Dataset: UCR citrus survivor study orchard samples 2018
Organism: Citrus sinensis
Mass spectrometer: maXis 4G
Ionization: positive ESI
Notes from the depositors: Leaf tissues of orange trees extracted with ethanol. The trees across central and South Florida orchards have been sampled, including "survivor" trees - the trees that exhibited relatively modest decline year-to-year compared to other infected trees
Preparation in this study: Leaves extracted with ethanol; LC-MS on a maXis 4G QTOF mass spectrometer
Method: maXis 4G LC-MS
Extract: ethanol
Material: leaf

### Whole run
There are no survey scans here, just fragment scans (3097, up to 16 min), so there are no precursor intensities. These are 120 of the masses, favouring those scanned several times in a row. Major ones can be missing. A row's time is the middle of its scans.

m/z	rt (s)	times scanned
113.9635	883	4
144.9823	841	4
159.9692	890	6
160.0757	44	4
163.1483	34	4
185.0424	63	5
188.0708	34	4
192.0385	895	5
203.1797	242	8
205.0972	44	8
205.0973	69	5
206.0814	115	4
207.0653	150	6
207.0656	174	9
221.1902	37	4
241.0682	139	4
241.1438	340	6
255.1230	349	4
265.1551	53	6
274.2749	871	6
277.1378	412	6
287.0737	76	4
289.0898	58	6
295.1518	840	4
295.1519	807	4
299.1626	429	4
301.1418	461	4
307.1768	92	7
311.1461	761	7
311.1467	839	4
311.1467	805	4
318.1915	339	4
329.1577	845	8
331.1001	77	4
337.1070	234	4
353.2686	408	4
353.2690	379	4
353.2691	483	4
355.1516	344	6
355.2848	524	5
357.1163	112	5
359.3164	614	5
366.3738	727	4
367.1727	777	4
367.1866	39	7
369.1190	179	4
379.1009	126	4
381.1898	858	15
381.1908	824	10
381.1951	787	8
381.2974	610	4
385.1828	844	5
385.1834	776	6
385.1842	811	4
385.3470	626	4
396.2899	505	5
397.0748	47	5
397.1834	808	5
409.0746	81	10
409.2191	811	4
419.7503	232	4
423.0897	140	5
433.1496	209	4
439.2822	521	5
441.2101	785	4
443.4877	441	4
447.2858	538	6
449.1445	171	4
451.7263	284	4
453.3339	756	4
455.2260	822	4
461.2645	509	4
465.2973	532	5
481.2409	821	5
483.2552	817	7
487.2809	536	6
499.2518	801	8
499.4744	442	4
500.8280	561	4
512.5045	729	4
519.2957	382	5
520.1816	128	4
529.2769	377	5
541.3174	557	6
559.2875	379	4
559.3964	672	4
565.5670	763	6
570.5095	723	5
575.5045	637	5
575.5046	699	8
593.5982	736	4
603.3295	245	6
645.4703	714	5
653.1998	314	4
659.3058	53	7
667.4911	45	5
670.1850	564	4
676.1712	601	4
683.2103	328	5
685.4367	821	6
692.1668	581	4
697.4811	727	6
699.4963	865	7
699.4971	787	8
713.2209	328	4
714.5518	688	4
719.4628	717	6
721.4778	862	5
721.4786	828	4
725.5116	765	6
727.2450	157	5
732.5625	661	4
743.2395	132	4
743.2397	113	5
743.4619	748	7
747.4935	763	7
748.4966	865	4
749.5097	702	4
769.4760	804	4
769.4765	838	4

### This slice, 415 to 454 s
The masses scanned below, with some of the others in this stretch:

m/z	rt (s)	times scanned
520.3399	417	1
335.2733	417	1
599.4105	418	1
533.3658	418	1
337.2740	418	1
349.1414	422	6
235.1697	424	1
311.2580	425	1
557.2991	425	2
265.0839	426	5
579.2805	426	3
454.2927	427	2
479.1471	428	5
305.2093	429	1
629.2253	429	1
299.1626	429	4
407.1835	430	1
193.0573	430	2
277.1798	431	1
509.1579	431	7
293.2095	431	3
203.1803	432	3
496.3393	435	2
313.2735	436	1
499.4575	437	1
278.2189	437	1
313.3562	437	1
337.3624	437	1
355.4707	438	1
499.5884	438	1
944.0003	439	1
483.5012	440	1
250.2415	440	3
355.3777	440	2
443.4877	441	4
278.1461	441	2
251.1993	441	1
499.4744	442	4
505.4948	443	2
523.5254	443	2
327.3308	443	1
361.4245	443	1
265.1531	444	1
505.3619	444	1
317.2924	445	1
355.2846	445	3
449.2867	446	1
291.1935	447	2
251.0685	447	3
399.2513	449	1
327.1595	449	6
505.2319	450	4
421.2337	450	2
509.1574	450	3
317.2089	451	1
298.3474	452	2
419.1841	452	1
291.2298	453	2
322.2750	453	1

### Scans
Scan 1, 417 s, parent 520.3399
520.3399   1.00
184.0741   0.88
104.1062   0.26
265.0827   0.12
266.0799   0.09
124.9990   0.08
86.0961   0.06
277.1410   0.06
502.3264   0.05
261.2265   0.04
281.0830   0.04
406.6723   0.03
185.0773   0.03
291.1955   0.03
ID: [M+H]+ of LPC 18:2, C26H50NO7P (rule-based lipid annotation).
Peak assignments: 520.3399 precursor; 265.0827 C10H18O6P+; 184.0741 C5H15NO4P+; 124.9990 C2H6O4P+; 104.1062 C5H14NO+; 86.0961 C5H12N+

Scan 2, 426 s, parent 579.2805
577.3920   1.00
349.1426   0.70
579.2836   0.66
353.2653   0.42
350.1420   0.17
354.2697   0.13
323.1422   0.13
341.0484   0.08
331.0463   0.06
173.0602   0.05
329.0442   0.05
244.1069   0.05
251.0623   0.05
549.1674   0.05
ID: Tentative composition C25H48NaO11S+. This scan alone may not settle the call. Much of the strong signal is not assigned to this ion.

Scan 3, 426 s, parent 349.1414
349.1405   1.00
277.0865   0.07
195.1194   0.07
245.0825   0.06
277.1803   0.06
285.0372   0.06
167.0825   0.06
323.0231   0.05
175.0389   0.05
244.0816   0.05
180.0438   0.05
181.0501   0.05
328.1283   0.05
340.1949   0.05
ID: Tentative composition C20H22NaO4+. This scan alone may not settle the call.

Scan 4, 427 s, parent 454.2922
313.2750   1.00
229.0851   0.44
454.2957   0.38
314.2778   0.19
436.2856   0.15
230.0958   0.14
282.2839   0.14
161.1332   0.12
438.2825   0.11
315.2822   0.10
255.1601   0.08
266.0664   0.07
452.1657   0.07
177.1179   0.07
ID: Lipid: LPE 16:0 (C21H44NO7P, [M+H]+). Branching and the place of the chain on the backbone are not determined.
Peak assignments: 454.2957 precursor; 313.2750 C19H37O3+ (C2H8NO4P lost); 161.1332 C12H17+

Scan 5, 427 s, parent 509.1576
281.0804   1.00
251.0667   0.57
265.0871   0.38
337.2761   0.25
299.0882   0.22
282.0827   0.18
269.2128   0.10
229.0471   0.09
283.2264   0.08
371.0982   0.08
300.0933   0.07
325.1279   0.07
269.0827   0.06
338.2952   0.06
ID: Ion C29H26NaO7+, likely [M+Na]+ of C29H26O7; structure open. This scan alone may not settle the call.
Peak assignments: 299.0882 C15H16NaO5+; 281.0804 C17H13O4+; 265.0871 C17H13O3+; 251.0667 C14H12NaO3+; 229.0471 C11H10NaO4+

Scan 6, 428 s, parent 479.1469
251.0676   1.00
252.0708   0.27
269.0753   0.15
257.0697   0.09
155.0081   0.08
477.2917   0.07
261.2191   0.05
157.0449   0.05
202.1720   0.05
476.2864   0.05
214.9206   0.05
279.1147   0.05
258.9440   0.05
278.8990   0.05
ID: Ion formula C28H24NaO6+; adduct and structure open. This scan alone may not settle the call.
Peak assignments: 251.0676 C14H12NaO3+

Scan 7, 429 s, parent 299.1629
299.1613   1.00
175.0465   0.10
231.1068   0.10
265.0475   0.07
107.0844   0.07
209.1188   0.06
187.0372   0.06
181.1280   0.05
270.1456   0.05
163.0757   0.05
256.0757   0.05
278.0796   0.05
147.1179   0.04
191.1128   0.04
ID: Tentative composition C17H24NaO3+. This scan alone may not settle the call.

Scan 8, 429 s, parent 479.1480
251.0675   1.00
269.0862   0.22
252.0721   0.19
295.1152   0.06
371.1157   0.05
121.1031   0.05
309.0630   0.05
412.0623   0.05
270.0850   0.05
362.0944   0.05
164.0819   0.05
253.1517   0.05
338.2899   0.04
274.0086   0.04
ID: Tentative composition C28H24NaO6+. This scan alone may not settle the call.
Peak assignments: 251.0675 C14H12NaO3+

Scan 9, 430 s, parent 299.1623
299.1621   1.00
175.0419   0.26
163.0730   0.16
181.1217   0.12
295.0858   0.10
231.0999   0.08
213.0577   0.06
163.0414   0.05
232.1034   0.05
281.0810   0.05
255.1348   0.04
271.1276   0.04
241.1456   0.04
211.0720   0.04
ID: Tentative composition C17H24NaO3+.

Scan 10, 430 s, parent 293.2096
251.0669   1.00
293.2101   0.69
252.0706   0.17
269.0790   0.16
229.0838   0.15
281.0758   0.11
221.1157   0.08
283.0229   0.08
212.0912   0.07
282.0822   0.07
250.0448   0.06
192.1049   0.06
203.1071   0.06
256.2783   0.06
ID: Tentative composition C18H29O3+. This scan alone may not settle the call. Much of the strong signal is not assigned to this ion.

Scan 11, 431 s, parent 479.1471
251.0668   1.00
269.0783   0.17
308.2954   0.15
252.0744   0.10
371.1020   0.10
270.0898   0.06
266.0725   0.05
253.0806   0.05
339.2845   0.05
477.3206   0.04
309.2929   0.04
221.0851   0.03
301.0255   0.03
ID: Ion formula C28H24NaO6+; adduct and structure open. This scan alone may not settle the call.
Peak assignments: 269.0783 C14H14NaO4+; 252.0744 C14H13NaO3+•; 251.0668 C14H12NaO3+

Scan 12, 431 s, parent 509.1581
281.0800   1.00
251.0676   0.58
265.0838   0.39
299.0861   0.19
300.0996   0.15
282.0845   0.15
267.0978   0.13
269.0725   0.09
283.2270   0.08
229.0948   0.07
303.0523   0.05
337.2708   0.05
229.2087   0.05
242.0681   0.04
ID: Reads as metal adduct ion.

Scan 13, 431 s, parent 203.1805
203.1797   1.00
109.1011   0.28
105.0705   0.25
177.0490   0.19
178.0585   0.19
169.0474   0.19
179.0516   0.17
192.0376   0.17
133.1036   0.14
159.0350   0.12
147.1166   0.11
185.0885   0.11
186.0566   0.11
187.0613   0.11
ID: Ion formula C15H23+; adduct and structure open. This scan alone may not settle the call.

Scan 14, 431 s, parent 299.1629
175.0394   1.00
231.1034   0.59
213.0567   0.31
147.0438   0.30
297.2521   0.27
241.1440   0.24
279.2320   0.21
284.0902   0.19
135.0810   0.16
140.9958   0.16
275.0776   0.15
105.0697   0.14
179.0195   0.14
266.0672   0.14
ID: Tentative composition C19H23O3+. This scan alone may not settle the call. Much of the strong signal is not assigned to this ion.

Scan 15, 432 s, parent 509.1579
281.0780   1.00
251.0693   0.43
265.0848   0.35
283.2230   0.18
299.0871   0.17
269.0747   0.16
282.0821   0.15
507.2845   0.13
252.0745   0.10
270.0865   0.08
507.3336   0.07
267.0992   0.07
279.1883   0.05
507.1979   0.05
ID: Reads as metal adduct ion.

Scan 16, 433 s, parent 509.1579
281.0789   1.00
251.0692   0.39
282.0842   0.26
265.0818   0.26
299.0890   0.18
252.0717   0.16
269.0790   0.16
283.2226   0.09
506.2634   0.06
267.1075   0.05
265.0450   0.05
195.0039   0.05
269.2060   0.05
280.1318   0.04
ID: Ion C29H26NaO7+, likely [M+Na]+ of C29H26O7; structure open. This scan alone may not settle the call.
Peak assignments: 299.0890 C15H16NaO5+; 281.0789 C15H14NaO4+; 269.0790 C14H14NaO4+; 251.0692 C16H11O3+

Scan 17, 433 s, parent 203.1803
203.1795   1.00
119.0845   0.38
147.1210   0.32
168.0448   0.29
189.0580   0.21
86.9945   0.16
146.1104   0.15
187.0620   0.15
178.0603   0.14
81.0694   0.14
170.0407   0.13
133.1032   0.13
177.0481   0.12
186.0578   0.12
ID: Ion formula C15H23+; adduct and structure open. This scan alone may not settle the call. Much of the strong signal is not assigned to this ion.

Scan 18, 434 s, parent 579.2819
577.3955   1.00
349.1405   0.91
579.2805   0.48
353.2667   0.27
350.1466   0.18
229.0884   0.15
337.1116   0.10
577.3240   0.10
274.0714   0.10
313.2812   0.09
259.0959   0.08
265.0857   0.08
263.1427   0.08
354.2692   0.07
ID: Tentative composition C25H48NaO11S+. This scan alone may not settle the call. Much of the strong signal is not assigned to this ion.

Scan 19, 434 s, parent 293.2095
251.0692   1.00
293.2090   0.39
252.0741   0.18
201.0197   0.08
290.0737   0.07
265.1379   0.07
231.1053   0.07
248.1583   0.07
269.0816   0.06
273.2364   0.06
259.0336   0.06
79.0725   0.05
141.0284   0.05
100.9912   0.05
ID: Tentative composition C18H29O3+. This scan alone may not settle the call. Much of the strong signal is not assigned to this ion.

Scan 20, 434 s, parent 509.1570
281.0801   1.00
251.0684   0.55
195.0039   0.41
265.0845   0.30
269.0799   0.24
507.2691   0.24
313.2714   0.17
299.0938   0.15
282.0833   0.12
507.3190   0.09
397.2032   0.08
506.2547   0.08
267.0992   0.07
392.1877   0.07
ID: Ion C29H26NaO7+, likely [M+Na]+ of C29H26O7; structure open. This scan alone may not settle the call.
Peak assignments: 281.0801 C17H13O4+; 269.0799 C16H13O4+; 267.0992 C15H16NaO3+; 265.0845 C15H14NaO3+; 251.0684 C14H12NaO3+

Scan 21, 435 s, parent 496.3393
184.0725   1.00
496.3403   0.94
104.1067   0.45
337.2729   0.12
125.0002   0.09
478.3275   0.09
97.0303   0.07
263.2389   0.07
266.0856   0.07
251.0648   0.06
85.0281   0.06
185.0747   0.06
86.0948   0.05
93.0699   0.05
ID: [M+H]+ of LPC 16:0, C24H50NO7P (rule-based lipid annotation).
Peak assignments: 496.3403 precursor; 478.3275 C24H49NO6P+ (H2O lost); 337.2729 C21H37O3+; 184.0725 C5H15NO4P+; 125.0002 C2H6O4P+; 104.1067 C5H14NO+; 93.0699 C7H9+; 85.0281 C4H5O2+

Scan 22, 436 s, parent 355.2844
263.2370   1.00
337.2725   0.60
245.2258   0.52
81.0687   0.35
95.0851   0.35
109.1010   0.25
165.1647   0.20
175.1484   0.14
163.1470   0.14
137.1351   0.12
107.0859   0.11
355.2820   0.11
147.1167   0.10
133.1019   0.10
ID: C21H38O4, [M+H]+: MG 18:2 or an isomer (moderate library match). Double-bond position and branching are not determined. Belongs to monoacylglycerol.
Peak assignments: 355.2820 precursor; 337.2725 C21H37O3+ (H2O lost); 263.2370 C18H31O+ (C3H8O3 lost); 245.2258 C18H29+; 175.1484 C13H19+; 165.1647 C12H21+ (C9H18O4 lost); 147.1167 C11H15+; 133.1019 C10H13+; 109.1010 C8H13+; 107.0859 C8H11+; 95.0851 C7H11+

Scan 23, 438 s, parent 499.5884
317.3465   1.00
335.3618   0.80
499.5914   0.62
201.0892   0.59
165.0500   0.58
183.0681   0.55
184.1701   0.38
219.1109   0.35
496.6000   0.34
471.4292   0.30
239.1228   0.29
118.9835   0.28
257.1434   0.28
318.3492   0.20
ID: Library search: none. No formula scored well.

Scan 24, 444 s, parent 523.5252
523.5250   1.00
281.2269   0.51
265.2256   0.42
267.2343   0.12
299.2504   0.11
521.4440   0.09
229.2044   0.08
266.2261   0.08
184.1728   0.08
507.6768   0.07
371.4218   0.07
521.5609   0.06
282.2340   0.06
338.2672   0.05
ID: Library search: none. No formula scored well.

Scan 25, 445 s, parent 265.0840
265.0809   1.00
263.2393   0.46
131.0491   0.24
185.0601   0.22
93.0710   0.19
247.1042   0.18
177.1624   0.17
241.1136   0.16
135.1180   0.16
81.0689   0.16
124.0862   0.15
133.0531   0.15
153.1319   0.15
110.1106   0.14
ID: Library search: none. No formula scored well. Small ions: 124.0862 C6H10N3+.

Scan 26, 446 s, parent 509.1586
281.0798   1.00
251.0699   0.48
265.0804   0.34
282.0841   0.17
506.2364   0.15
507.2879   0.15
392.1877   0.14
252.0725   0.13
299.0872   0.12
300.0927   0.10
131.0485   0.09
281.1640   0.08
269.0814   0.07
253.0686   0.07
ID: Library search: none. Ranked ion formulas (unconfirmed): C23H29N2O9S+ 0.20.

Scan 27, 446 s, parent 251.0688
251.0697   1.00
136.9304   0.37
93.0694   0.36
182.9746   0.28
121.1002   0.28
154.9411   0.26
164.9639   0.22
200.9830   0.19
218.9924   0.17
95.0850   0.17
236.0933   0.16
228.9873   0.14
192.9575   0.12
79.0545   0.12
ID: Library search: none. No formula scored well. Small ions: 95.0850 C7H11+, 93.0694 C7H9+, 79.0545 C6H7+.

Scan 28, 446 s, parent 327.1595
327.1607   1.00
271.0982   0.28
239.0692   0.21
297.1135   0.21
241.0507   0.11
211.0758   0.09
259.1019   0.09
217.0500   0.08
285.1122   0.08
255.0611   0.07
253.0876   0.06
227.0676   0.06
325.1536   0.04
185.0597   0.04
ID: Ion formula C20H23O4+; adduct and structure open. This scan alone may not settle the call.

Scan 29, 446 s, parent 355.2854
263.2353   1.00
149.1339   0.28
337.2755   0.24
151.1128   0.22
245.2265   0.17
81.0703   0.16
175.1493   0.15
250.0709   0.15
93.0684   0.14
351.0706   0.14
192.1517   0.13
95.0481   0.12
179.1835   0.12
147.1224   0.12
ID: Ion formula C21H39O4+; adduct and structure open.

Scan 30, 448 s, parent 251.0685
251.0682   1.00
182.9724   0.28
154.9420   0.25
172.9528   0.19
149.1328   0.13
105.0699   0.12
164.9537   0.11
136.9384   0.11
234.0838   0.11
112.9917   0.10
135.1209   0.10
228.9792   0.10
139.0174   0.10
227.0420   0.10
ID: Tentative composition C14H12NaO3+. This ion alone may not settle the call. Much of the strong signal is not assigned to this ion.

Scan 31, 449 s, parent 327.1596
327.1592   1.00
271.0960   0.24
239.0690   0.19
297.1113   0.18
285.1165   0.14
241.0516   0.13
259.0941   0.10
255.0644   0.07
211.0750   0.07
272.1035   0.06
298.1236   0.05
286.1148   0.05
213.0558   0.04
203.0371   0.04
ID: Ion formula C20H23O4+; adduct and structure open. This scan alone may not settle the call.

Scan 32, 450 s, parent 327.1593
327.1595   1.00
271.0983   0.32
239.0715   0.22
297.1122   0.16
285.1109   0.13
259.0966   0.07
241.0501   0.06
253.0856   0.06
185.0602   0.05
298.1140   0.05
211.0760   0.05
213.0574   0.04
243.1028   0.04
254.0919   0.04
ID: Ion C20H23O4+, likely [M+H]+ of C20H22O4; structure open.

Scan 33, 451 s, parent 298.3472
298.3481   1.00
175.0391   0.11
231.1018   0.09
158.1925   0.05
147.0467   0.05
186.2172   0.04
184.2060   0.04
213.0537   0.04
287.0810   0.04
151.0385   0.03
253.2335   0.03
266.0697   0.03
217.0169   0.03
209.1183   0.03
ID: Tentative composition C20H44N+.

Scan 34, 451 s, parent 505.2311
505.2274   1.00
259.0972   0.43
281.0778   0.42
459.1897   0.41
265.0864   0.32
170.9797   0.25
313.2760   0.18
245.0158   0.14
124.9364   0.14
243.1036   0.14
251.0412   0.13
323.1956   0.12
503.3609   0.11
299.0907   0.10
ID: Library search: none. No formula scored well. Mass differences fit C2H6O to 459.1897.

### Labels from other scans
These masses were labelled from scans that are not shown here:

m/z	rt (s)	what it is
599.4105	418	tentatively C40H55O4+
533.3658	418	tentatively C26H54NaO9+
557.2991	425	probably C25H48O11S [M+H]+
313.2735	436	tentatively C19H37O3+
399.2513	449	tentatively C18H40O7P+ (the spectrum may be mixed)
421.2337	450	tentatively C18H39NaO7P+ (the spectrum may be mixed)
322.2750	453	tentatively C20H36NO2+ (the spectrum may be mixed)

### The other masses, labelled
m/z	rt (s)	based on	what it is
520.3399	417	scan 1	LPC 18:2, C26H50NO7P [M+H]+
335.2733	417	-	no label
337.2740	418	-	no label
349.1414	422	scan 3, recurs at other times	tentatively C20H22NaO4+ (perhaps background, or a peak's tail)
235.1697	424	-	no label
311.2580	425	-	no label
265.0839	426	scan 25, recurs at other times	no label (perhaps background, or a peak's tail)
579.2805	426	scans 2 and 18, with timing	probably [M+Na]+ of the molecule that gives 557.2991 (C25H48O11S)
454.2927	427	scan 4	LPE 16:0, C21H44NO7P [M+H]+
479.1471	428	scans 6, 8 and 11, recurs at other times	probably C28H24NaO6+ (perhaps background, or a peak's tail)
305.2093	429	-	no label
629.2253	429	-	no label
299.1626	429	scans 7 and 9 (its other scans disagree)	tentatively C17H24NaO3+
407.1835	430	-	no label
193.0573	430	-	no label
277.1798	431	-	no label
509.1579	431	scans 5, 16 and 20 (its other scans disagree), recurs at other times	probably C29H26O7 [M+Na]+ (perhaps background, or a peak's tail)
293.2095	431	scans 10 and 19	tentatively C18H29O3+ (the spectrum may be mixed)
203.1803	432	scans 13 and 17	probably C15H23+
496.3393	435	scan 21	LPC 16:0, C24H50NO7P [M+H]+
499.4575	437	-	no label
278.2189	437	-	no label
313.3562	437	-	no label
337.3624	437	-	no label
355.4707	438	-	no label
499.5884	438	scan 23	no label
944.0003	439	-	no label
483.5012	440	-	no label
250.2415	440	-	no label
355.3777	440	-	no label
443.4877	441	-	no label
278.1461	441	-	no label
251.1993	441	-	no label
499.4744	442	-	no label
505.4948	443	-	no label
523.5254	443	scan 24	no label
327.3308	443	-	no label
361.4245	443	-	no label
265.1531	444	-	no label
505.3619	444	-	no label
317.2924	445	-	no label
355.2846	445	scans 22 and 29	tentatively MG 18:2 or an isomer, C21H38O4 [M+H]+
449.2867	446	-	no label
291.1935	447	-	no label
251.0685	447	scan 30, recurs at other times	tentatively C14H12NaO3+ (the spectrum may be mixed) (perhaps background, or a peak's tail)
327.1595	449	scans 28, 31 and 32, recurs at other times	probably C20H22O4 [M+H]+ (perhaps background, or a peak's tail)
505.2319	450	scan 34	no label
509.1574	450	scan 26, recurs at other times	no label (perhaps background, or a peak's tail)
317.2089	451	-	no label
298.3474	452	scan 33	tentatively C20H44N+
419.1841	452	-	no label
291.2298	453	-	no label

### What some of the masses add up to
- At 425 s, 2 masses probably come from one molecule, C25H48O11S: 557.2991 [M+H]+ and 579.2805 [M+Na]+.